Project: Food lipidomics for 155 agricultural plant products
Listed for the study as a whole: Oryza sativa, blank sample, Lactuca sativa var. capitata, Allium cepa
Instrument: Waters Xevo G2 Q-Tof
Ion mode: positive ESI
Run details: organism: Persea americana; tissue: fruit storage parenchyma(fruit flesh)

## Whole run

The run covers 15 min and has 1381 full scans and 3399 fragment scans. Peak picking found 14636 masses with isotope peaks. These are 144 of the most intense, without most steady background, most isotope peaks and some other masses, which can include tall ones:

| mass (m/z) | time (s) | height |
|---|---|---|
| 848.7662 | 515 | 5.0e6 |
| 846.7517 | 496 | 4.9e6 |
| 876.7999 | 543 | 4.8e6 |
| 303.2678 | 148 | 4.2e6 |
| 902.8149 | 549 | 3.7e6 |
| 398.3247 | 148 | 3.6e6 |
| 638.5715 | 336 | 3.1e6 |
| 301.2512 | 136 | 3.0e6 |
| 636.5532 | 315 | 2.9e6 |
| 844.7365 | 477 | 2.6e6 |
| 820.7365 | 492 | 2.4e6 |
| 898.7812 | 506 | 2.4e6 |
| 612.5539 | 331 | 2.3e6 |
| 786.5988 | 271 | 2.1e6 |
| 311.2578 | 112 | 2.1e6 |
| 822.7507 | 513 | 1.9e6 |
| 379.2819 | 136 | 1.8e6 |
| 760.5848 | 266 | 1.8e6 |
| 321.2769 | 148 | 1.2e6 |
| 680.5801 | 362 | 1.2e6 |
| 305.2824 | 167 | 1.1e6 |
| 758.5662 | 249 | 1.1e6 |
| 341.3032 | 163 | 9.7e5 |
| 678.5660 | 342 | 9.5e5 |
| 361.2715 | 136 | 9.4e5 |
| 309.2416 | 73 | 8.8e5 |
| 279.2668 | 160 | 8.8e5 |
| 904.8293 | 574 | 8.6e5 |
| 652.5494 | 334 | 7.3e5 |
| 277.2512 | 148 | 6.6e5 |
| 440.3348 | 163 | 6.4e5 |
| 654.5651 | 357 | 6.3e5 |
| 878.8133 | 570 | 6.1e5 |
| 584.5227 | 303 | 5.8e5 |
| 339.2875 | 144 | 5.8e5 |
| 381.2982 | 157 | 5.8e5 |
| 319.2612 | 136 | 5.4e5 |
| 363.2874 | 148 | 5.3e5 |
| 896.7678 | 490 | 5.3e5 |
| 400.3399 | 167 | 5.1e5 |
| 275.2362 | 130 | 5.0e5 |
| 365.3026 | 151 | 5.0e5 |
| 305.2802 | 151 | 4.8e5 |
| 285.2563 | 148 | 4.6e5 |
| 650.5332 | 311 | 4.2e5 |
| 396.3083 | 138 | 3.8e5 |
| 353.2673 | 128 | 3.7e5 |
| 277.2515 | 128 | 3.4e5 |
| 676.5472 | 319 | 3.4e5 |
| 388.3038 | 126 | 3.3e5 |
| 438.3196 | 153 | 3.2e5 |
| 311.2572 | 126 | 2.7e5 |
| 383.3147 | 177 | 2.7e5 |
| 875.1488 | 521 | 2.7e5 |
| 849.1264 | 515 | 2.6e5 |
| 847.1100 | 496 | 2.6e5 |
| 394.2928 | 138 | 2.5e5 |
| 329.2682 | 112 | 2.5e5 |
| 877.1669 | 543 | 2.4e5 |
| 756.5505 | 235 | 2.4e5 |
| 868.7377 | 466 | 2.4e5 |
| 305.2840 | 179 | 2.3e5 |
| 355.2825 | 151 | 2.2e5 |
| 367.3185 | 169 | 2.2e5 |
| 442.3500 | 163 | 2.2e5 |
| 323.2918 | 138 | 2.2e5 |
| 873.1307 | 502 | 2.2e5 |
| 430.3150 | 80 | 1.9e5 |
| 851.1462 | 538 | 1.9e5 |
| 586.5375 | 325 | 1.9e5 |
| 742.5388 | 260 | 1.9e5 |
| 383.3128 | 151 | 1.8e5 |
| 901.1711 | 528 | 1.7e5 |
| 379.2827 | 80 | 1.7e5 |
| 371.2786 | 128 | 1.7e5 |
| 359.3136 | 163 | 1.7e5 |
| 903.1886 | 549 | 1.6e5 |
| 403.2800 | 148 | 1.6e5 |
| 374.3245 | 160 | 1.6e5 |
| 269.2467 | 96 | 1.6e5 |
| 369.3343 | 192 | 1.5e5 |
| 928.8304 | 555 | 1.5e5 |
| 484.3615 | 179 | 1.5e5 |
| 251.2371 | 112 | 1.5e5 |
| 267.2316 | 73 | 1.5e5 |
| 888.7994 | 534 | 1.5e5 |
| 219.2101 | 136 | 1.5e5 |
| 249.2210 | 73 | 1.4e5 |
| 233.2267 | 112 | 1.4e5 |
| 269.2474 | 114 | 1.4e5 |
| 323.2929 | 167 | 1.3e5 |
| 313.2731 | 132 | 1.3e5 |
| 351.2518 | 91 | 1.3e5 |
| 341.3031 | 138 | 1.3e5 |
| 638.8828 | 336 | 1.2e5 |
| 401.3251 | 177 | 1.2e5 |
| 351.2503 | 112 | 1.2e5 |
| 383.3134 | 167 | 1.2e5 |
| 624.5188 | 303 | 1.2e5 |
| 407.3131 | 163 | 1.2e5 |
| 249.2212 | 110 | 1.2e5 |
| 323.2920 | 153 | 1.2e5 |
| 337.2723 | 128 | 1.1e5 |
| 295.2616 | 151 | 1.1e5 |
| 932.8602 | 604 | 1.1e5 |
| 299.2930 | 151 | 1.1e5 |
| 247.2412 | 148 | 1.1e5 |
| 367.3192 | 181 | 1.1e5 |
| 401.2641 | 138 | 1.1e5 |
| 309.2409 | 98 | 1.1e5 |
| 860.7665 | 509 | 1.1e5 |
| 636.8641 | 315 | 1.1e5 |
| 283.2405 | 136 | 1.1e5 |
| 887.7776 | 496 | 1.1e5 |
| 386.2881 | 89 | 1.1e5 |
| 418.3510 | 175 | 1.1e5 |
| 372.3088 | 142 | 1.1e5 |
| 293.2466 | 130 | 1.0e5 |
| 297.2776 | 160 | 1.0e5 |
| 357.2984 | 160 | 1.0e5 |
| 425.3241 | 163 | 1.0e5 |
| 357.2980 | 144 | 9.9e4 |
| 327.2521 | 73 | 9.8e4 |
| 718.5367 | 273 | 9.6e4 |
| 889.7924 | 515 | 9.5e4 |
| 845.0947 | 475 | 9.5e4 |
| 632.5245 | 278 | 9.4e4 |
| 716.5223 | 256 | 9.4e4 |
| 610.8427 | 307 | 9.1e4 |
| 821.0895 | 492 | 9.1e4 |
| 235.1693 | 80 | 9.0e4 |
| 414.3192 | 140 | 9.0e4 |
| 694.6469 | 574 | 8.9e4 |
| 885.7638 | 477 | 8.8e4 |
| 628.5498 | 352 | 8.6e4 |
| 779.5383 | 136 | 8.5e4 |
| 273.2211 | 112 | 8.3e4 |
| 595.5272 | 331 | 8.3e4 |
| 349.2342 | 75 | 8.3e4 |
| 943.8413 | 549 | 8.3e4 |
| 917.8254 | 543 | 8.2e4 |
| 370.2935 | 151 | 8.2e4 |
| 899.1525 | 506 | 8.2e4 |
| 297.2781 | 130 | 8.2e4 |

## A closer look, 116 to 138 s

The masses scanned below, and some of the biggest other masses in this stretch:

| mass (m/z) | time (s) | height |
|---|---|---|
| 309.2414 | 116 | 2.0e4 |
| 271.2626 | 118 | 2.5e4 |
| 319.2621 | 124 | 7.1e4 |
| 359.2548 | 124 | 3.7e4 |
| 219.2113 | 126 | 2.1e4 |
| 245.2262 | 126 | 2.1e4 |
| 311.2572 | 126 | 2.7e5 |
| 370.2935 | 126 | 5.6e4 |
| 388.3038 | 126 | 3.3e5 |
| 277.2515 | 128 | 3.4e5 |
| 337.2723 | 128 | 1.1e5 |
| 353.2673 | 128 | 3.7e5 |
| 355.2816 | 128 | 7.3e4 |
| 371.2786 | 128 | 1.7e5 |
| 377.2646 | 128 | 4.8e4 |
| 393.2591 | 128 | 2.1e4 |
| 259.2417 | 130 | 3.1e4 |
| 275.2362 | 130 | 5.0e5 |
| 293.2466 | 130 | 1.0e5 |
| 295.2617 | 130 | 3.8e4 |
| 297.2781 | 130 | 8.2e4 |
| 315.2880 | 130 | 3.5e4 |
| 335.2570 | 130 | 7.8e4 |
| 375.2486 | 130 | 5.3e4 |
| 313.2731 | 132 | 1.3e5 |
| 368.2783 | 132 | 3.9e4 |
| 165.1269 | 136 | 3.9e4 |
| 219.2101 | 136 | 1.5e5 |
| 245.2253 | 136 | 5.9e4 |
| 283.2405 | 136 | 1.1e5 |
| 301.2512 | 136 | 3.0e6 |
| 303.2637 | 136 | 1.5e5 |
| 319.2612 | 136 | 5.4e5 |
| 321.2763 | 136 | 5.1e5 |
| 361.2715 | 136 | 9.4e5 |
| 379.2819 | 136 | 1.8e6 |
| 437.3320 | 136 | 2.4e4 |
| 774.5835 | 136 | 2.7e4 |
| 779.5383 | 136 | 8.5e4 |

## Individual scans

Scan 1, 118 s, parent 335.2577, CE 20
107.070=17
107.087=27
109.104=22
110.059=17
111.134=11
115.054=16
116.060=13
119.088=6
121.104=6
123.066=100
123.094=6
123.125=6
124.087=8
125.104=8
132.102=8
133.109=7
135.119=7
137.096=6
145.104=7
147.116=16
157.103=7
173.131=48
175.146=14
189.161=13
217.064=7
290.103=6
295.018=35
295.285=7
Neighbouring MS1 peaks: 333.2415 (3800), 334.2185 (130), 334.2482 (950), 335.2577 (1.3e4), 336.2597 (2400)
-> Ion formula probably C21H35O3+. Some main peaks are unassigned, so the spectrum may be mixed.

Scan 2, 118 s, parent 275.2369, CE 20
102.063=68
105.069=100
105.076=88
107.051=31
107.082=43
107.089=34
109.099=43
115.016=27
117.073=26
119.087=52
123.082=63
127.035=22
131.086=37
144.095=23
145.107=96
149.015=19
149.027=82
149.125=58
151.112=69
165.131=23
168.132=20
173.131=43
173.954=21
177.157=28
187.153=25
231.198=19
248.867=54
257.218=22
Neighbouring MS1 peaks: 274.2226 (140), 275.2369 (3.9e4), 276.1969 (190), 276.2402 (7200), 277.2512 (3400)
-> Ion formula probably C19H31O+. Some main peaks are unassigned, so the spectrum may be mixed.

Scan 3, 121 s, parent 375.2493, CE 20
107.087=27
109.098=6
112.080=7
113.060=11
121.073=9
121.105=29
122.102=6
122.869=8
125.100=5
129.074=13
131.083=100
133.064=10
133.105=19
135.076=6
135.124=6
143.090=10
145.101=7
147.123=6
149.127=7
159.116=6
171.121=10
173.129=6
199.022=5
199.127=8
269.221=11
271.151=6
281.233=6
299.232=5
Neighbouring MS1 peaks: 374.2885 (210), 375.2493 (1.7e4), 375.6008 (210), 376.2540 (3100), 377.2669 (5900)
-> Ion formula probably C21H36NaO4+.

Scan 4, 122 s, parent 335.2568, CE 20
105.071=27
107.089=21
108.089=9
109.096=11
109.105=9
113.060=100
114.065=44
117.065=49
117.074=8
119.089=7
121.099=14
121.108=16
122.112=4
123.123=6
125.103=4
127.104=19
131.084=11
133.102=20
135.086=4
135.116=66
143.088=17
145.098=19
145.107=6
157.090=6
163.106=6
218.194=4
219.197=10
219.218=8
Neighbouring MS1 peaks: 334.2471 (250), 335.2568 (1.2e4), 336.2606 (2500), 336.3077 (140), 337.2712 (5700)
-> Ion formula probably C21H35O3+.

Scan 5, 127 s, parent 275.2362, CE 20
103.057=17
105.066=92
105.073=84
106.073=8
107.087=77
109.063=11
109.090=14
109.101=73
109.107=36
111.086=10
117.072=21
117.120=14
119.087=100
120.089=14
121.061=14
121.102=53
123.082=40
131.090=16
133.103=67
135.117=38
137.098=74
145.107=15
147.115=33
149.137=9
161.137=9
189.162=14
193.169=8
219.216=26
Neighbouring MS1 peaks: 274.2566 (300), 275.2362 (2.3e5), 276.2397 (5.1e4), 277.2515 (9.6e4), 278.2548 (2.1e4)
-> Ion formula probably C19H31O+. Some main peaks are unassigned, so the spectrum may be mixed.

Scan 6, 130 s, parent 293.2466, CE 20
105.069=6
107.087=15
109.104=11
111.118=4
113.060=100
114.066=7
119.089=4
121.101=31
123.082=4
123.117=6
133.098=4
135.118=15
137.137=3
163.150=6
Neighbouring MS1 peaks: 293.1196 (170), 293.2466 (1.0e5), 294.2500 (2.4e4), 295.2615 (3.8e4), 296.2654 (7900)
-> Ion formula probably C19H33O2+. May be an in-source fragment. (p = 0.82).
Fragment ions:
  m/z 113.060 C6H9O2+
  m/z 105.069 C8H9+

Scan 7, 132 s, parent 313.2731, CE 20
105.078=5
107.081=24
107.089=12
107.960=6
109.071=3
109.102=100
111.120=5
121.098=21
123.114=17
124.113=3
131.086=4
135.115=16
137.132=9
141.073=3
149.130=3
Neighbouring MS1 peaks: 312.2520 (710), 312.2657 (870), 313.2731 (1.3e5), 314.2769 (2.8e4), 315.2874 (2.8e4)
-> Composition C19H37O3+; not identified further.

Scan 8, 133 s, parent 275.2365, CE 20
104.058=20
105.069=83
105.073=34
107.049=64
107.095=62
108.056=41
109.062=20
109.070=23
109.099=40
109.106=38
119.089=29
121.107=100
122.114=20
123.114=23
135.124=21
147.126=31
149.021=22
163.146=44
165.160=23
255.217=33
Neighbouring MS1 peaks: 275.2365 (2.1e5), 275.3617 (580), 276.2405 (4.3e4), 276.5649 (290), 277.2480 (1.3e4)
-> Ion formula probably C19H31O+. This scan alone may not settle the call. Some main peaks are unassigned, so the spectrum may be mixed.

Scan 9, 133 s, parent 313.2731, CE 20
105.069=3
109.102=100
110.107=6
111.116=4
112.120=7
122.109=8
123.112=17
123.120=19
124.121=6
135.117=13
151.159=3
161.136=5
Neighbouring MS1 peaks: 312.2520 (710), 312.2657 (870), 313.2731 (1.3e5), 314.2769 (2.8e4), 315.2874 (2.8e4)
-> Ion formula probably C19H37O3+. (p = 0.80).
Fragment ions:
  m/z 109.102 C8H13+

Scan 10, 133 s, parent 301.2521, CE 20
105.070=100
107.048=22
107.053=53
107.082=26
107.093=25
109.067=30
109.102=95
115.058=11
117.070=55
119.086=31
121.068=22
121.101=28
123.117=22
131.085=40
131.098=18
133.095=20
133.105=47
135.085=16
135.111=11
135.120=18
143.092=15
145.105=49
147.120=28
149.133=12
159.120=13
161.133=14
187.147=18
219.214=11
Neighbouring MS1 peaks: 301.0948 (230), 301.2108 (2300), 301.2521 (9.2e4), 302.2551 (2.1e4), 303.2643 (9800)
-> Composition C21H33O+; not identified further.

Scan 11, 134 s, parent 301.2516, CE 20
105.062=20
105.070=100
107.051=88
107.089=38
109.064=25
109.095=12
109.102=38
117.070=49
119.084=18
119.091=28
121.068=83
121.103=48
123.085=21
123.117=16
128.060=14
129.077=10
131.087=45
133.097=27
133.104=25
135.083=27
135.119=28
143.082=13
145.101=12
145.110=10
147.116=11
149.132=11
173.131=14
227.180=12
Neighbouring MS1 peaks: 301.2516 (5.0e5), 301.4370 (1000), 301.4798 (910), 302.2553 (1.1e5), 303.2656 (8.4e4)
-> Ion formula probably C21H33O+. This scan alone may not settle the call. Some main peaks are unassigned, so the spectrum may be mixed.

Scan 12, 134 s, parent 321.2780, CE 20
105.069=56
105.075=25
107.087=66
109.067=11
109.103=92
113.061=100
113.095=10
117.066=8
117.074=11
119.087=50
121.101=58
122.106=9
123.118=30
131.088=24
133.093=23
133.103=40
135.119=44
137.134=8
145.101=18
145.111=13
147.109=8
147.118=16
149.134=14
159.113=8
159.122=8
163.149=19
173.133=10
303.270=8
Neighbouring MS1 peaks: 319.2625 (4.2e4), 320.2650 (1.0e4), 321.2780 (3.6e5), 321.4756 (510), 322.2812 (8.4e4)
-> Composition C21H37O2+; not identified further. This scan alone may not settle the call. Some main peaks are unassigned, so the spectrum may be mixed.

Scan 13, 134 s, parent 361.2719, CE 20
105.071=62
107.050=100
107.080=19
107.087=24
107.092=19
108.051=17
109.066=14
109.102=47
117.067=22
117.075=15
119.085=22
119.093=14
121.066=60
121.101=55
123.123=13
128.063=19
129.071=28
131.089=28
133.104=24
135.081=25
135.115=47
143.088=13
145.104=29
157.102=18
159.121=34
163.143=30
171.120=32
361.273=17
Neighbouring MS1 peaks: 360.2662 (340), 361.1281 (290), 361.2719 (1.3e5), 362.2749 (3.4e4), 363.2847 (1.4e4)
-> Ion formula probably C23H37O3+. This scan alone may not settle the call.

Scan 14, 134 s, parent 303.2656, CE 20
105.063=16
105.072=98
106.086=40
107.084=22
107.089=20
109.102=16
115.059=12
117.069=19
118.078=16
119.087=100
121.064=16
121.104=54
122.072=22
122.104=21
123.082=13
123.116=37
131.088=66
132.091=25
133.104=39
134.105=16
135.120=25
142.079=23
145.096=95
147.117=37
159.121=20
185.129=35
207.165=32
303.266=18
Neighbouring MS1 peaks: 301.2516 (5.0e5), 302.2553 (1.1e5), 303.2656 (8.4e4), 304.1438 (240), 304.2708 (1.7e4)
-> Ion formula probably C21H35O+. This ion alone may not settle the call. Some main peaks are unassigned, so the spectrum may be mixed.

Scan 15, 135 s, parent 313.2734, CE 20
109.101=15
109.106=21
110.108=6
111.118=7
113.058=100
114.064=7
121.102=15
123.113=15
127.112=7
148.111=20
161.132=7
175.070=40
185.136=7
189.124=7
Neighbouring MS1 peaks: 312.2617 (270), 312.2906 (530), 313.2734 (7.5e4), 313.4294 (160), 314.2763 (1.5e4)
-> Ion formula probably C19H37O3+. This scan alone may not settle the call.

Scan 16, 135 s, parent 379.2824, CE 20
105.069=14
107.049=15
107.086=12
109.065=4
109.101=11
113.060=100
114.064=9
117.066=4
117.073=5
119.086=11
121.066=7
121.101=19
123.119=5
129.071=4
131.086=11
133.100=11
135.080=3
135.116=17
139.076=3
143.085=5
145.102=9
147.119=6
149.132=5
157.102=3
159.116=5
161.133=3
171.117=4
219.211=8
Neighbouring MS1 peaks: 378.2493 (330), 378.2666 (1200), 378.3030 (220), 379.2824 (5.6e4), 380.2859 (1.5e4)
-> Composition C23H39O4+; not identified further. This ion alone may not settle the call. (p = 0.91).
Fragment ions:
  m/z 219.211 C16H27+
  m/z 159.116 C12H15+
  m/z 149.132 C11H17+
  m/z 145.102 C11H13+
  m/z 143.085 C11H11+
  m/z 133.100 C10H13+
  m/z 131.086 C10H11+
  m/z 121.066 C8H9O+
  m/z 119.086 C9H11+
  m/z 113.060 C6H9O2+
  m/z 109.101 C8H13+
  m/z 107.086 C8H11+
  m/z 107.049 C7H7O+
  m/z 105.069 C8H9+

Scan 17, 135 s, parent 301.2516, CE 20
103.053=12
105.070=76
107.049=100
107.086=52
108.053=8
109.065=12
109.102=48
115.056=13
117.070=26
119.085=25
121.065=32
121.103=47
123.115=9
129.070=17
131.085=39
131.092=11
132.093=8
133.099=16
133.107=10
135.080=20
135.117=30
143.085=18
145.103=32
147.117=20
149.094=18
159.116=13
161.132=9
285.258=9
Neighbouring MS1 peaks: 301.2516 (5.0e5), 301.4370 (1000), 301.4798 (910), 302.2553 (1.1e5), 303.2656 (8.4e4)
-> Composition C21H33O+; not identified further. (p = 0.97).
Fragment ions:
  m/z 161.132 C12H17+
  m/z 159.116 C12H15+
  m/z 147.117 C11H15+
  m/z 143.085 C11H11+
  m/z 135.080 C9H11O+
  m/z 131.085 C10H11+
  m/z 129.070 C10H9+
  m/z 121.065 C8H9O+
  m/z 119.085 C9H11+
  m/z 117.070 C9H9+
  m/z 109.102 C8H13+
  m/z 109.065 C7H9O+
  m/z 107.086 C8H11+
  m/z 107.049 C7H7O+
  m/z 105.070 C8H9+
  m/z 103.053 C8H7+

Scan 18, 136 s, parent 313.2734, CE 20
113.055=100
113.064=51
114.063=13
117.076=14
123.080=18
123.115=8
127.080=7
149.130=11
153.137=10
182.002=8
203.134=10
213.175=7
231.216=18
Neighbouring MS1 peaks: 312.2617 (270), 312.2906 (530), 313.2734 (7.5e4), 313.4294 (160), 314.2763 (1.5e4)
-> Ion formula probably C19H37O3+. This scan alone may not settle the call. Some main peaks are unassigned, so the spectrum may be mixed.

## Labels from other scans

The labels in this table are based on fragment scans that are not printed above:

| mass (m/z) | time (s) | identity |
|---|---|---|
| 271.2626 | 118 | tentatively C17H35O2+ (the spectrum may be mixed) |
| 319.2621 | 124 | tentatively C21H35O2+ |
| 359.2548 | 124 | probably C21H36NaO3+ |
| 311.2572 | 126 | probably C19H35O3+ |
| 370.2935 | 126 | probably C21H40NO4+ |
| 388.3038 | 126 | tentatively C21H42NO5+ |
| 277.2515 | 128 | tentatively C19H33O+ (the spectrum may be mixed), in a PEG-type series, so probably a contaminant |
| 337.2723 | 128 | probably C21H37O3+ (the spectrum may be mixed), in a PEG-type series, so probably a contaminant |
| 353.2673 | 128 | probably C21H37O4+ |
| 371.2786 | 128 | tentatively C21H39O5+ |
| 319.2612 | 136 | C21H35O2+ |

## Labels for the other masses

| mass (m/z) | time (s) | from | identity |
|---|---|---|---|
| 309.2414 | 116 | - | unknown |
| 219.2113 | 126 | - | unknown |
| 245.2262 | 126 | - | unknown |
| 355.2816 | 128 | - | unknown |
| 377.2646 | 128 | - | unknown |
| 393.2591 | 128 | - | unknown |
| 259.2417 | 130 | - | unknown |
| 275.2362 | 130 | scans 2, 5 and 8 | tentatively C19H31O+ (the spectrum may be mixed) |
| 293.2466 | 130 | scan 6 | tentatively C19H33O2+, in a PEG-type series, so probably a contaminant |
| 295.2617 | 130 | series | probably an ethoxylated polymer, in a series 44.026 Da apart in neutral mass |
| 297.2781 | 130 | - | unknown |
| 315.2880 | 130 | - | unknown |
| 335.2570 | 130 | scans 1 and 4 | tentatively C21H35O3+ (the spectrum may be mixed) |
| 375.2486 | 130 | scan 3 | tentatively C21H36NaO4+ |
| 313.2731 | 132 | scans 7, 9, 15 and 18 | probably C19H37O3+ |
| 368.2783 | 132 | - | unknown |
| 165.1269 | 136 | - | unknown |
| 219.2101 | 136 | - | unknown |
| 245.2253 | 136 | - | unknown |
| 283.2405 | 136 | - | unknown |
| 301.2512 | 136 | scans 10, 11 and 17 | probably C21H33O+ |
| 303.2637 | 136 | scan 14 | tentatively C21H35O+ (the spectrum may be mixed) |
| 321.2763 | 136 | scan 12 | probably C21H37O2+ (the spectrum may be mixed) |
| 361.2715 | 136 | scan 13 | tentatively C23H37O3+ |
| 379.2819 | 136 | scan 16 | probably C23H39O4+, which with 779.5383 and 774.5835 fits [M+H]+ of C23H38O4 |
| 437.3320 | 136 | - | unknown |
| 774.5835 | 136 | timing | probably [2M+NH4]+ of the molecule that gives 379.2819 (C23H38O4) |
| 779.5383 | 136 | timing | probably [2M+Na]+ of the molecule that gives 379.2819 (C23H38O4) |

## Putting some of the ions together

- At 136 s, 3 masses probably come from one molecule, C23H38O4: 379.2819 [M+H]+, 779.5383 [2M+Na]+ and 774.5835 [2M+NH4]+.